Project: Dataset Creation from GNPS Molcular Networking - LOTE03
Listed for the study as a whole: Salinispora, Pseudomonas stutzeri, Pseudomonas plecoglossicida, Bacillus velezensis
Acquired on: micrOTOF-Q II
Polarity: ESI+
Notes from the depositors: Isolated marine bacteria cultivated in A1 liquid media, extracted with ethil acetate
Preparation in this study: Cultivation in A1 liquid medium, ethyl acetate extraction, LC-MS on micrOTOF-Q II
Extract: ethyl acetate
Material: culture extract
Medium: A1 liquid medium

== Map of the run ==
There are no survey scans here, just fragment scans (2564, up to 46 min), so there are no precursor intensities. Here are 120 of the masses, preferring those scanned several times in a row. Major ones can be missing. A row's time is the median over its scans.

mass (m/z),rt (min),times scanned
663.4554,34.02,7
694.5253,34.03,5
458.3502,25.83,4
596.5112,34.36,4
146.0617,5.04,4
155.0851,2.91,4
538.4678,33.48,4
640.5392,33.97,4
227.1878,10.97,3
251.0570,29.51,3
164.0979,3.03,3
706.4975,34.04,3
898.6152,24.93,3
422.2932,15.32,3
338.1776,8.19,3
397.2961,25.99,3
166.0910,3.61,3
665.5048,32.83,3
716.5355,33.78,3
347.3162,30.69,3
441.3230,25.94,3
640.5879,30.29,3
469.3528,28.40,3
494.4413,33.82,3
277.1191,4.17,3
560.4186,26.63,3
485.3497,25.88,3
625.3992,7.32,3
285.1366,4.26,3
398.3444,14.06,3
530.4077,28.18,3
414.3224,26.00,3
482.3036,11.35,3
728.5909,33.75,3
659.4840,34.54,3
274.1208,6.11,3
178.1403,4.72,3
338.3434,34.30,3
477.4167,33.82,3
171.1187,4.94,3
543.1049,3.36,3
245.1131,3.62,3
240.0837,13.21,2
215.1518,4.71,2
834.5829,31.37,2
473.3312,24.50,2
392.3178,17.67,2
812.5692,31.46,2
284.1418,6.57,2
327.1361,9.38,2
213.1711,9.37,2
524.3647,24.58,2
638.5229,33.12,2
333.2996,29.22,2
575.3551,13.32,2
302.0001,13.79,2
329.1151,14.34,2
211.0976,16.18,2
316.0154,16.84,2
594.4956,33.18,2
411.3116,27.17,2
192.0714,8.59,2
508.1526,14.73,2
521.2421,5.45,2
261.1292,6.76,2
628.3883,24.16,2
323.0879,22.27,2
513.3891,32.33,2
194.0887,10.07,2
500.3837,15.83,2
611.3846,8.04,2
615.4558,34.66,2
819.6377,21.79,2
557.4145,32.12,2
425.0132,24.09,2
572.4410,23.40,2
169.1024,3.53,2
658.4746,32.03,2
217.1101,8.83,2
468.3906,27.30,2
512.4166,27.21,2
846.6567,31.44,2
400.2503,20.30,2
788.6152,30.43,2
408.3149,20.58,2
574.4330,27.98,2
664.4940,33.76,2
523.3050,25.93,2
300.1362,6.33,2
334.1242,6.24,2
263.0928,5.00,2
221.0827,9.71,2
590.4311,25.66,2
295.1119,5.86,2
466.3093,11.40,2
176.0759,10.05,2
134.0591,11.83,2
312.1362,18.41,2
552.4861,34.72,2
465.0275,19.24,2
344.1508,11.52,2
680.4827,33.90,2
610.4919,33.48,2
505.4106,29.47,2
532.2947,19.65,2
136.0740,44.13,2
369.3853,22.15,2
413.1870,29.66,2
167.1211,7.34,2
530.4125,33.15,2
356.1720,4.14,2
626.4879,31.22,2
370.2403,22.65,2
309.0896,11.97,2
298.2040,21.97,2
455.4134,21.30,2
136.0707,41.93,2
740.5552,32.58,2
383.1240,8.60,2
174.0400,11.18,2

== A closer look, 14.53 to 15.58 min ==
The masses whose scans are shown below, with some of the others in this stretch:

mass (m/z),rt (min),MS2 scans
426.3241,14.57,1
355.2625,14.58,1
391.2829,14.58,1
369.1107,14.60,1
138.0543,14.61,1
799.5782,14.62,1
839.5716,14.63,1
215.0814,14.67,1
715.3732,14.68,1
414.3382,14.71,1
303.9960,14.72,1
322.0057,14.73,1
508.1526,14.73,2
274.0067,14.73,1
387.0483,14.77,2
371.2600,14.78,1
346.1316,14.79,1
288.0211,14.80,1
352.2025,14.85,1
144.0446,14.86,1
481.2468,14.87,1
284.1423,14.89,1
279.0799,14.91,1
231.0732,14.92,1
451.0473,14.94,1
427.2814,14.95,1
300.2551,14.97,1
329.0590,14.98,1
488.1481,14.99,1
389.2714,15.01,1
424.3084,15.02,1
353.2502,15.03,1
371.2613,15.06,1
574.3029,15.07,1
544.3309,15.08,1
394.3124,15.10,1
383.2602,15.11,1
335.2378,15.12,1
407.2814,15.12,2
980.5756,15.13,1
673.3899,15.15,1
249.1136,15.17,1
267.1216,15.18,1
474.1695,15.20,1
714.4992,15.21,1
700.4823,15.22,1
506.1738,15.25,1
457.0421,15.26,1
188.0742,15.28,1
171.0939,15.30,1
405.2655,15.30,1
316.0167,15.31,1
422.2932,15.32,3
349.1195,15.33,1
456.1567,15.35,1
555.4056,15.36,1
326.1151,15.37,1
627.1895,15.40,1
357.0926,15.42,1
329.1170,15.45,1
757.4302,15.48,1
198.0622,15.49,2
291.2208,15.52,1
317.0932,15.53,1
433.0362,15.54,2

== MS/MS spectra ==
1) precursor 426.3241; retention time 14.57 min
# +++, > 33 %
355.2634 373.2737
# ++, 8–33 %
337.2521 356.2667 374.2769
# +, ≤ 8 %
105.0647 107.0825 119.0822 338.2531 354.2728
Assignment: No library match. Formula: undetermined. By mass alone: 105.0647 C3H9N2O2+.

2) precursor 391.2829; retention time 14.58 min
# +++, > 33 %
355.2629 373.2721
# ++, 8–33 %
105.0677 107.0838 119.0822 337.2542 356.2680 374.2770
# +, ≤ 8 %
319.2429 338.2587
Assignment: [M+H-H2O]+ of C24H40O5; probably cholic acid, CC(CCC(=O)O)C1CCC2C3C(O)CC4CC(O)CCC4(C)C3CC(O)C12C or a near isomer. (p = 0.75). Class: Steroids and steroid derivatives.
Assigned peaks: 319.2429 = C24H31+ | 337.2542 = C24H33O+ (loss of 3 H2O) | 355.2629 = C24H35O2+ (loss of 2 H2O) | 373.2721 = C24H37O3+ (loss of H2O)

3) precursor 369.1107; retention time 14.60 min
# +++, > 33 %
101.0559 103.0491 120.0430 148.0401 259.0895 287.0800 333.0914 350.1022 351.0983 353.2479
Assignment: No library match. Formula: undetermined. Mass differences fit H2O to 351.0983. By mass alone: 103.0491 C3H7N2O2+.

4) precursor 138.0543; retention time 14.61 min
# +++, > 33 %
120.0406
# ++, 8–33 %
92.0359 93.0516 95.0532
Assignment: The ion is C7H8NO2+. A better scan would help confirm this.

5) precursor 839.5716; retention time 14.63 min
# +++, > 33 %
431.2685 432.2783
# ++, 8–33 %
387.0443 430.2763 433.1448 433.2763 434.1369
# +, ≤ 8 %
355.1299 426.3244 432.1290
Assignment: Ion formula probably C48H80NaO10+. (p = 0.82)

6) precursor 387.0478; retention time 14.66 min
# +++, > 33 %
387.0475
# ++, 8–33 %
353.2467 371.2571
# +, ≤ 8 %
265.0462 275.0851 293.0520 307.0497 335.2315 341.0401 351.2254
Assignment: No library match. Formula: undetermined. Mass differences fit CH2O2 to 341.0401.

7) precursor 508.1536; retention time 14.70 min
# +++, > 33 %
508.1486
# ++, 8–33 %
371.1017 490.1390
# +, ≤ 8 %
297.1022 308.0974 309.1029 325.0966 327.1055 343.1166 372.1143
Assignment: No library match. Candidate ion formulas, none certain: C29H22N3O6+, score 0.18. Mass differences fit H2O to 490.1390.

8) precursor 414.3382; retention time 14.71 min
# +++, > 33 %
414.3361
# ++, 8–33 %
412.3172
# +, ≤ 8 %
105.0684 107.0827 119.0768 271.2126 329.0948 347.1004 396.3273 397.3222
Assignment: C27H44NO2+; most likely C27H43NO2 as [M+H]+. No structure assigned.

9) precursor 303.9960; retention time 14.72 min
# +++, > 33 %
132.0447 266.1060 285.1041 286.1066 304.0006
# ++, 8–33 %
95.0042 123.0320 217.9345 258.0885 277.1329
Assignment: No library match. Formula: undetermined.

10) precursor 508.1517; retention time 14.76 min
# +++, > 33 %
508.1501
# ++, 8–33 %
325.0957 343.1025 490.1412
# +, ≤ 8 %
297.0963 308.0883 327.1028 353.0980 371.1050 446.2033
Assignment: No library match. Candidate ion formulas, none certain: C29H22N3O6+, score 0.33; C26H23FN3O7+, score 0.20. Mass differences fit H2O to 490.1412.

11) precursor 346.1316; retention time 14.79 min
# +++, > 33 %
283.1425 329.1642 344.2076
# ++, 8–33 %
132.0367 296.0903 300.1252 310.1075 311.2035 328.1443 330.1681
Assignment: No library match. Formula: undetermined. Mass differences fit 2 H2O to 310.1075, CH2O2 to 300.1252.

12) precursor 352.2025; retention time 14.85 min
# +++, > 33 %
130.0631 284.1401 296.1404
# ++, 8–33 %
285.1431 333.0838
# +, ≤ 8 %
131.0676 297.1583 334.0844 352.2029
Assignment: C21H26N3O2+; most likely C21H25N3O2 as [M+H]+. No structure assigned. (p = 0.86).
Assigned peaks: 284.1401 = C16H18N3O2+ (loss of C5H8) | 296.1404 = C17H18N3O2+ (loss of C4H8) | 297.1583 = C18H21N2O2+ (loss of C3H5N) | 352.2029 = C21H26N3O2+ (precursor)

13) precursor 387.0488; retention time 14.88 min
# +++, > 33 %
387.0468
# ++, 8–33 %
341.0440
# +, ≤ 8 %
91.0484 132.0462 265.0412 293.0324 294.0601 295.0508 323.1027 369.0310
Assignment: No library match. Candidate ion formulas, none certain: C18H15N2O4S2+, score 0.27. Mass differences fit CH2O2 to 341.0440.

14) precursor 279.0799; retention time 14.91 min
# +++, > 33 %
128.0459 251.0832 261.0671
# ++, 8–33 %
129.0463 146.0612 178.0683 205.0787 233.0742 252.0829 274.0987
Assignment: Ion formula probably C16H11N2O3+.

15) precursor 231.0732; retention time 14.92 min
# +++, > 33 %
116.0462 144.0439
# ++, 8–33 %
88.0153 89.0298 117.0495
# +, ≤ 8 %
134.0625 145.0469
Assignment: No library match. Candidate ion formulas, none certain: C7H11N4O5+, score 0.18.

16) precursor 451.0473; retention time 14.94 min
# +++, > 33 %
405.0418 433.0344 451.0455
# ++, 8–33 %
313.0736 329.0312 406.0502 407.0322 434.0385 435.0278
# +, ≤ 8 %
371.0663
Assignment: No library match. Candidate ion formulas, none certain: C18H15N2O10S+, score 0.15. Mass differences fit H2O to 433.0344, CH2O2 to 405.0418.

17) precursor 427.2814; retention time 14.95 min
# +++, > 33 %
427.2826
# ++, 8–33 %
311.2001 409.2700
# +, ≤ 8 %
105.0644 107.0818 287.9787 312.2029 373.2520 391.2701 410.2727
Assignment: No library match. Formula: undetermined. Mass differences fit H2O to 409.2700. By mass alone: 105.0644 C3H9N2O2+.

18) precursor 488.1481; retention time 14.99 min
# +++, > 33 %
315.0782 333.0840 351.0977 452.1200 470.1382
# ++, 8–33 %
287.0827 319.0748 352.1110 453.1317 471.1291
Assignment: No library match. Candidate ion formulas, none certain: C17H32NO11P2+, score 0.17. Mass differences fit H2O to 470.1382.

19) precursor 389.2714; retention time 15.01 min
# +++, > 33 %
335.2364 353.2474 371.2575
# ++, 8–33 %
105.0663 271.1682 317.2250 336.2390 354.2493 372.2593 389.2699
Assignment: C24H37O4+; most likely C24H36O4 as [M+H]+. No structure assigned. (p = 0.80). Class: Steroids and steroid derivatives.
Assigned peaks: 271.1682 = C18H23O2+ (loss of C6H14O2) | 317.2250 = C24H29+ | 335.2364 = C24H31O+ (loss of 3 H2O) | 353.2474 = C24H33O2+ (loss of 2 H2O) | 371.2575 = C24H35O3+ (loss of H2O) | 389.2699 = C24H37O4+ (precursor)

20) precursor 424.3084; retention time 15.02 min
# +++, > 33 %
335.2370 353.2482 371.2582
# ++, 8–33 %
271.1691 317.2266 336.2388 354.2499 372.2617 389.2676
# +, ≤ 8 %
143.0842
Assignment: [M+NH4]+ of C24H38O5; probably 7-Ketodeoxycholic acid, CC(CCC(=O)O)C1CCC2C3C(=O)CC4CC(O)CCC4(C)C3CC(O)C12C or a near isomer. (p = 0.85). Class: Steroids and steroid derivatives.
Assigned peaks: 143.0842 = C11H11+ | 335.2370 = C24H31O+ | 353.2482 = C24H33O2+ | 371.2582 = C24H35O3+ (loss of 2 H2O + NH3) | 389.2676 = C24H37O4+ (loss of H2O + NH3)
Possible structures for C24H38O5 [M+NH4]+ (probability): 7-Ketodeoxycholic acid, CC(CCC(=O)O)C1CCC2C3C(=O)CC4CC(O)CCC4(C)C3CC(O)C12C, p=0.47 | other, p=0.53

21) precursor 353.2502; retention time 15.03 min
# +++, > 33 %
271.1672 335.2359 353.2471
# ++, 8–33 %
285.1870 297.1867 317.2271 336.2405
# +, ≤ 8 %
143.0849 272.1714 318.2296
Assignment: Elutes with scan 19, and the two masses fit one molecule, C24H36O4, as [M+H]+ there and [M+H-2H2O]+ here. So this ion is probably C24H33O2+.
Assigned peaks: 143.0849 = C11H11+ | 271.1672 = C18H23O2+ (loss of C6H10) | 285.1870 = C19H25O2+ (loss of C5H8) | 297.1867 = C20H25O2+ (loss of C4H8) | 317.2271 = C24H29+ (loss of 2 H2O) | 335.2359 = C24H31O+ (loss of H2O) | 353.2471 = C24H33O2+ (precursor)

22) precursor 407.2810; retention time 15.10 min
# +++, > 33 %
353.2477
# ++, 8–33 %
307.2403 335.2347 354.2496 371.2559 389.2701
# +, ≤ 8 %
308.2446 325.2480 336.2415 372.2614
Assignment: [M+H]+ of C24H38O5; probably 3-alpha-7-beta-12-keto, CC(CCC(=O)O)C1CCC2C3C(O)CC4CC(O)CCC4(C)C3CC(=O)C12C or a near isomer. (p = 0.87). Class: Steroids and steroid derivatives.
Assigned peaks: 307.2403 = C23H31+ | 335.2347 = C24H31O+ | 353.2477 = C24H33O2+ (loss of 3 H2O) | 371.2559 = C24H35O3+ (loss of 2 H2O) | 389.2701 = C24H37O4+ (loss of H2O)
Possible structures for C24H38O5 [M+H]+ (probability): 3-alpha-7-beta-12-keto, CC(CCC(=O)O)C1CCC2C3C(O)CC4CC(O)CCC4(C)C3CC(=O)C12C, p=0.40 | 3alpha,12beta-Dihydroxy-11-oxo-5beta-cholan-24-oic Acid, CC(CCC(=O)O)C1CCC2C3CCC4CC(O)CCC4(C)C3C(=O)C(O)C12C, p=0.04 | 3alpha,9alpha-Dihydroxy-11-oxo-5beta-cholan-24-oic Acid, CC(CCC(=O)O)C1CCC2C3CCC4CC(O)CCC4(C)C3(O)C(=O)CC12C, p=0.03 | CC(CCC(=O)O)C1CCC2C3C(O)C(=O)C4CC(O)CCC4(C)C3CCC12C, p=0.03 | other, p=0.50

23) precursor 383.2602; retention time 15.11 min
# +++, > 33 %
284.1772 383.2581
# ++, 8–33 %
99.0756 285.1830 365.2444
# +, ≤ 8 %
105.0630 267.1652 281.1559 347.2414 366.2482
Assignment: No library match. Candidate ion formulas, none certain: C25H35O3+, score 0.48.

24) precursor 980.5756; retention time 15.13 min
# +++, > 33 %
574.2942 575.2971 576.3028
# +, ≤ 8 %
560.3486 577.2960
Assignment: [M+Na]+ of C53H83NO14; probably 001, RAD, COC1CC2CCC(C)C(O)(O2)C(=O)C(=O)N2CCCCC2C(=O)OC(C(C)CC2CCC(OCCO)C(OC)C2)CC(=O)C(C)C=C(C)C(O)C(OC)C(=O)C(C)CC(C)C=CC=CC=C1C or a near isomer. (p = 0.79).
Assigned peaks: 574.2942 = C29H45NNaO9+
Possible structures for C53H83NO14 [M+Na]+ (probability): 001, RAD, COC1CC2CCC(C)C(O)(O2)C(=O)C(=O)N2CCCCC2C(=O)OC(C(C)CC2CCC(OCCO)C(OC)C2)CC(=O)C(C)C=C(C)C(O)C(OC)C(=O)C(C)CC(C)C=CC=CC=C1C, p=0.30 | other, p=0.70

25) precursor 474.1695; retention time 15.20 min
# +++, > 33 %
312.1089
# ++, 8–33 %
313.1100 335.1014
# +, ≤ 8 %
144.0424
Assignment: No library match. Candidate ion formulas, none certain: C24H29NO7P+, score 0.08.

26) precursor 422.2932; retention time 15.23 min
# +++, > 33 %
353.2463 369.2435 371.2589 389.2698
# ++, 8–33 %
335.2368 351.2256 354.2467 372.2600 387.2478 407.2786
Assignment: C24H40NO5+; most likely C24H36O5 as [M+NH4]+. No structure assigned.

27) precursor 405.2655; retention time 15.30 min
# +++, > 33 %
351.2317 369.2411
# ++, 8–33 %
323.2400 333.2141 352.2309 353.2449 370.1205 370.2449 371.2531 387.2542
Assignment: Appears at about the same time as scan 26, and the two masses fit one molecule, C24H36O5, as [M+NH4]+ there and [M+H]+ here. The ion is then C24H37O5+.
Assigned peaks: 323.2400 = C23H31O+ | 351.2317 = C24H31O2+ (loss of 3 H2O) | 369.2411 = C24H33O3+ (loss of 2 H2O) | 387.2542 = C24H35O4+ (loss of H2O)

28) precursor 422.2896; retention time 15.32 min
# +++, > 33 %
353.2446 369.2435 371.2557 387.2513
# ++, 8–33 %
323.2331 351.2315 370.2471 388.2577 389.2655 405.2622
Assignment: C24H40NO5+; most likely C24H36O5 as [M+NH4]+. No structure assigned. (p = 0.96). Class: Steroids and steroid derivatives.
Assigned peaks: 351.2315 = C24H31O2+ | 369.2435 = C24H33O3+ (loss of 2 H2O + NH3) | 387.2513 = C24H35O4+ (loss of H2O + NH3) | 405.2622 = C24H37O5+ (loss of NH3)
Possible structures for C24H36O5 [M+NH4]+ (probability): 3a-7,12-diketo-cholanic-acid, CC(CCC(=O)O)C1CCC2C3C(=O)CC4CC(O)CCC4(C)C3CC(=O)C12C, p=0.15 | 3alpha,12alpha-Dihydroxy-6-oxo-5beta-chol-7-en-24-oic Acid, CC(CCC(=O)O)C1CCC2C3=CC(=O)C4CC(O)CCC4(C)C3CC(O)C21C, p=0.06 | 6,7-diketolithocholic acid, CC(CCC(=O)O)C1CCC2C3C(=O)C(=O)C4CC(O)CCC4(C)C3CCC12C, p=0.05 | other, p=0.74

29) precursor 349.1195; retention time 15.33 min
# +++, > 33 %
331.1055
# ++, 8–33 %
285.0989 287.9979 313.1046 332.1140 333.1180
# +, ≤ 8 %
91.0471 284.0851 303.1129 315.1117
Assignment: Ion formula probably C20H17N2O4+. (p = 0.59).
Assigned peaks: 303.1129 = C19H15N2O2+ (loss of CH2O2) | 331.1055 = C20H15N2O3+ (loss of H2O)
Possible structures for C20H16N2O4 [M+H]+ (probability): 2,5-dianilinoterephthalic acid, O=C(O)c1cc(Nc2ccccc2)c(C(=O)O)cc1Nc1ccccc1, p=0.31 | 2-[2-(2-carboxyanilino)anilino]benzoic acid, O=C(O)c1ccccc1Nc1ccccc1Nc1ccccc1C(=O)O, p=0.05 | other, p=0.64

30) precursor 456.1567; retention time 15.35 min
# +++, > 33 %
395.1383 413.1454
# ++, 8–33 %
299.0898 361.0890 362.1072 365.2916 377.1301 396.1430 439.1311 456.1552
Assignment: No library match. Formula: undetermined. Mass differences fit NH3 to 439.1311.

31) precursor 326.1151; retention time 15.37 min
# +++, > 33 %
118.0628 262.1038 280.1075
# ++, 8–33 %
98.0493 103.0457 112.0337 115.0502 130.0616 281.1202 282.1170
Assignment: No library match. Formula: undetermined. Mass differences fit CH2O2 to 280.1075.

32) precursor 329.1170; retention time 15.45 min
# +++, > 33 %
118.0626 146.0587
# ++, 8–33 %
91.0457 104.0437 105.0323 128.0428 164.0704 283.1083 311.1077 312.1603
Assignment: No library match. Formula: undetermined. Mass differences fit H2O to 311.1077, CH2O2 to 283.1083.

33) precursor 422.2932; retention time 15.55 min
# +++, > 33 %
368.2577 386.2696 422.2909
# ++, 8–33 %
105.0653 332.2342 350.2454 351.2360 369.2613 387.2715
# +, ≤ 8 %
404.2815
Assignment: C24H40NO5+; most likely C24H39NO5 as [M+H]+. No structure assigned. (p = 0.81). Class: Steroids and steroid derivatives.
Assigned peaks: 368.2577 = C24H34NO2+ (loss of 3 H2O) | 386.2696 = C24H36NO3+ (loss of 2 H2O) | 404.2815 = C24H38NO4+ (loss of H2O) | 422.2909 = C24H40NO5+ (precursor)
Possible structures for C24H39NO5 [M+H]+ (probability): CC(CCC(=O)O)C1CCC2C3C(O)CC4CC(O)CCC4(C)C3CC(=O)NC12C, p=0.06 | CC(CCC(=O)O)C1CCC2C3C(=NO)CC4CC(O)CCC4(C)C3CC(O)C12C (in silico), p=0.06 | CC(CCC(=O)O)C1CCC2C3C(O)CC4CC(=NO)CCC4(C)C3CC(O)C12C (in silico), p=0.04 | other, p=0.84

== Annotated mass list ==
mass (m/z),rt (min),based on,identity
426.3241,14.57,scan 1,no label
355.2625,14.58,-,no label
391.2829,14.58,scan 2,"likely cholic acid or an isomer, C24H40O5 [M+H-H2O]+"
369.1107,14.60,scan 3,no label
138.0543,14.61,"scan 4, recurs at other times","probably C7H8NO2+ (perhaps background, or a peak's tail)"
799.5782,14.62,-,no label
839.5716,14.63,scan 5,tentatively C48H80NaO10+
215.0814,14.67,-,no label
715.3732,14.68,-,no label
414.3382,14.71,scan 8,probably C27H43NO2 [M+H]+
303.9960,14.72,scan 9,no label
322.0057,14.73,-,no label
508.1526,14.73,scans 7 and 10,no label
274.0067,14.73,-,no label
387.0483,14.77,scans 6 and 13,no label
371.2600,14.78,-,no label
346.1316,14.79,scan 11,no label
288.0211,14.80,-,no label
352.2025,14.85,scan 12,probably C21H25N3O2 [M+H]+
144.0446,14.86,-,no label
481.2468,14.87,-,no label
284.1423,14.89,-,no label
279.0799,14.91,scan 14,tentatively C16H11N2O3+
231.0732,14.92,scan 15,no label
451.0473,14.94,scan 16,no label
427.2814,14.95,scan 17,no label
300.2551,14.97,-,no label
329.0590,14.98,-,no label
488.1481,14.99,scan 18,no label
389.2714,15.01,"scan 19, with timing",probably [M+H-H2O]+ of the molecule that gives 424.3084 (likely 7-Ketodeoxycholic acid or an isomer)
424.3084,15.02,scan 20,"likely 7-Ketodeoxycholic acid or an isomer, C24H38O5 [M+NH4]+"
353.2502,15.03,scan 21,C24H33O2+
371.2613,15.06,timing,probably [M+H-2H2O]+ of the molecule that gives 407.2814 (likely 3-alpha-7-beta-12-keto or an isomer)
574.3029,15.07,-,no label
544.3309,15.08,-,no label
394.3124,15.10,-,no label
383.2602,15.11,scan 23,no label
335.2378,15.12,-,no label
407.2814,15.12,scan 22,"likely 3-alpha-7-beta-12-keto or an isomer, C24H38O5 [M+H]+"
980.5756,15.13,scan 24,"likely 001, RAD or an isomer, C53H83NO14 [M+Na]+"
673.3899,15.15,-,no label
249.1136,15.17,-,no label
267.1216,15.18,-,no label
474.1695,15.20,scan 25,no label
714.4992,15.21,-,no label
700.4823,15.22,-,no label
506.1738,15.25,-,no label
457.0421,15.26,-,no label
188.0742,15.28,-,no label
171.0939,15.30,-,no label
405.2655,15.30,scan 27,probably C24H36O5 [M+H]+
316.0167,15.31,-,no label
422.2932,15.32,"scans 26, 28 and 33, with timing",probably [M+NH4]+ of the molecule that gives 405.2655 (C24H36O5)
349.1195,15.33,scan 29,tentatively C20H17N2O4+
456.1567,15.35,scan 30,no label
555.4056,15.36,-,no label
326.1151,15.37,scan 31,no label
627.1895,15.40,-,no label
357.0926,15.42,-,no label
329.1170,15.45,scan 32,no label
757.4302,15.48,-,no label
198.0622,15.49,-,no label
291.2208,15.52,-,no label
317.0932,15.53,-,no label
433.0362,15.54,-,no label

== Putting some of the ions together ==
- At 15.02 min, 2 masses probably come from one molecule, likely 7-Ketodeoxycholic acid or an isomer (C24H38O5): 424.3084 [M+NH4]+ and 389.2714 [M+H-H2O]+.
- At 15.12 min, 2 masses probably come from one molecule, likely 3-alpha-7-beta-12-keto or an isomer (C24H38O5): 407.2814 [M+H]+ and 371.2613 [M+H-2H2O]+.
- At 15.30 min, 2 masses probably come from one molecule, C24H36O5: 405.2655 [M+H]+ and 422.2932 [M+NH4]+.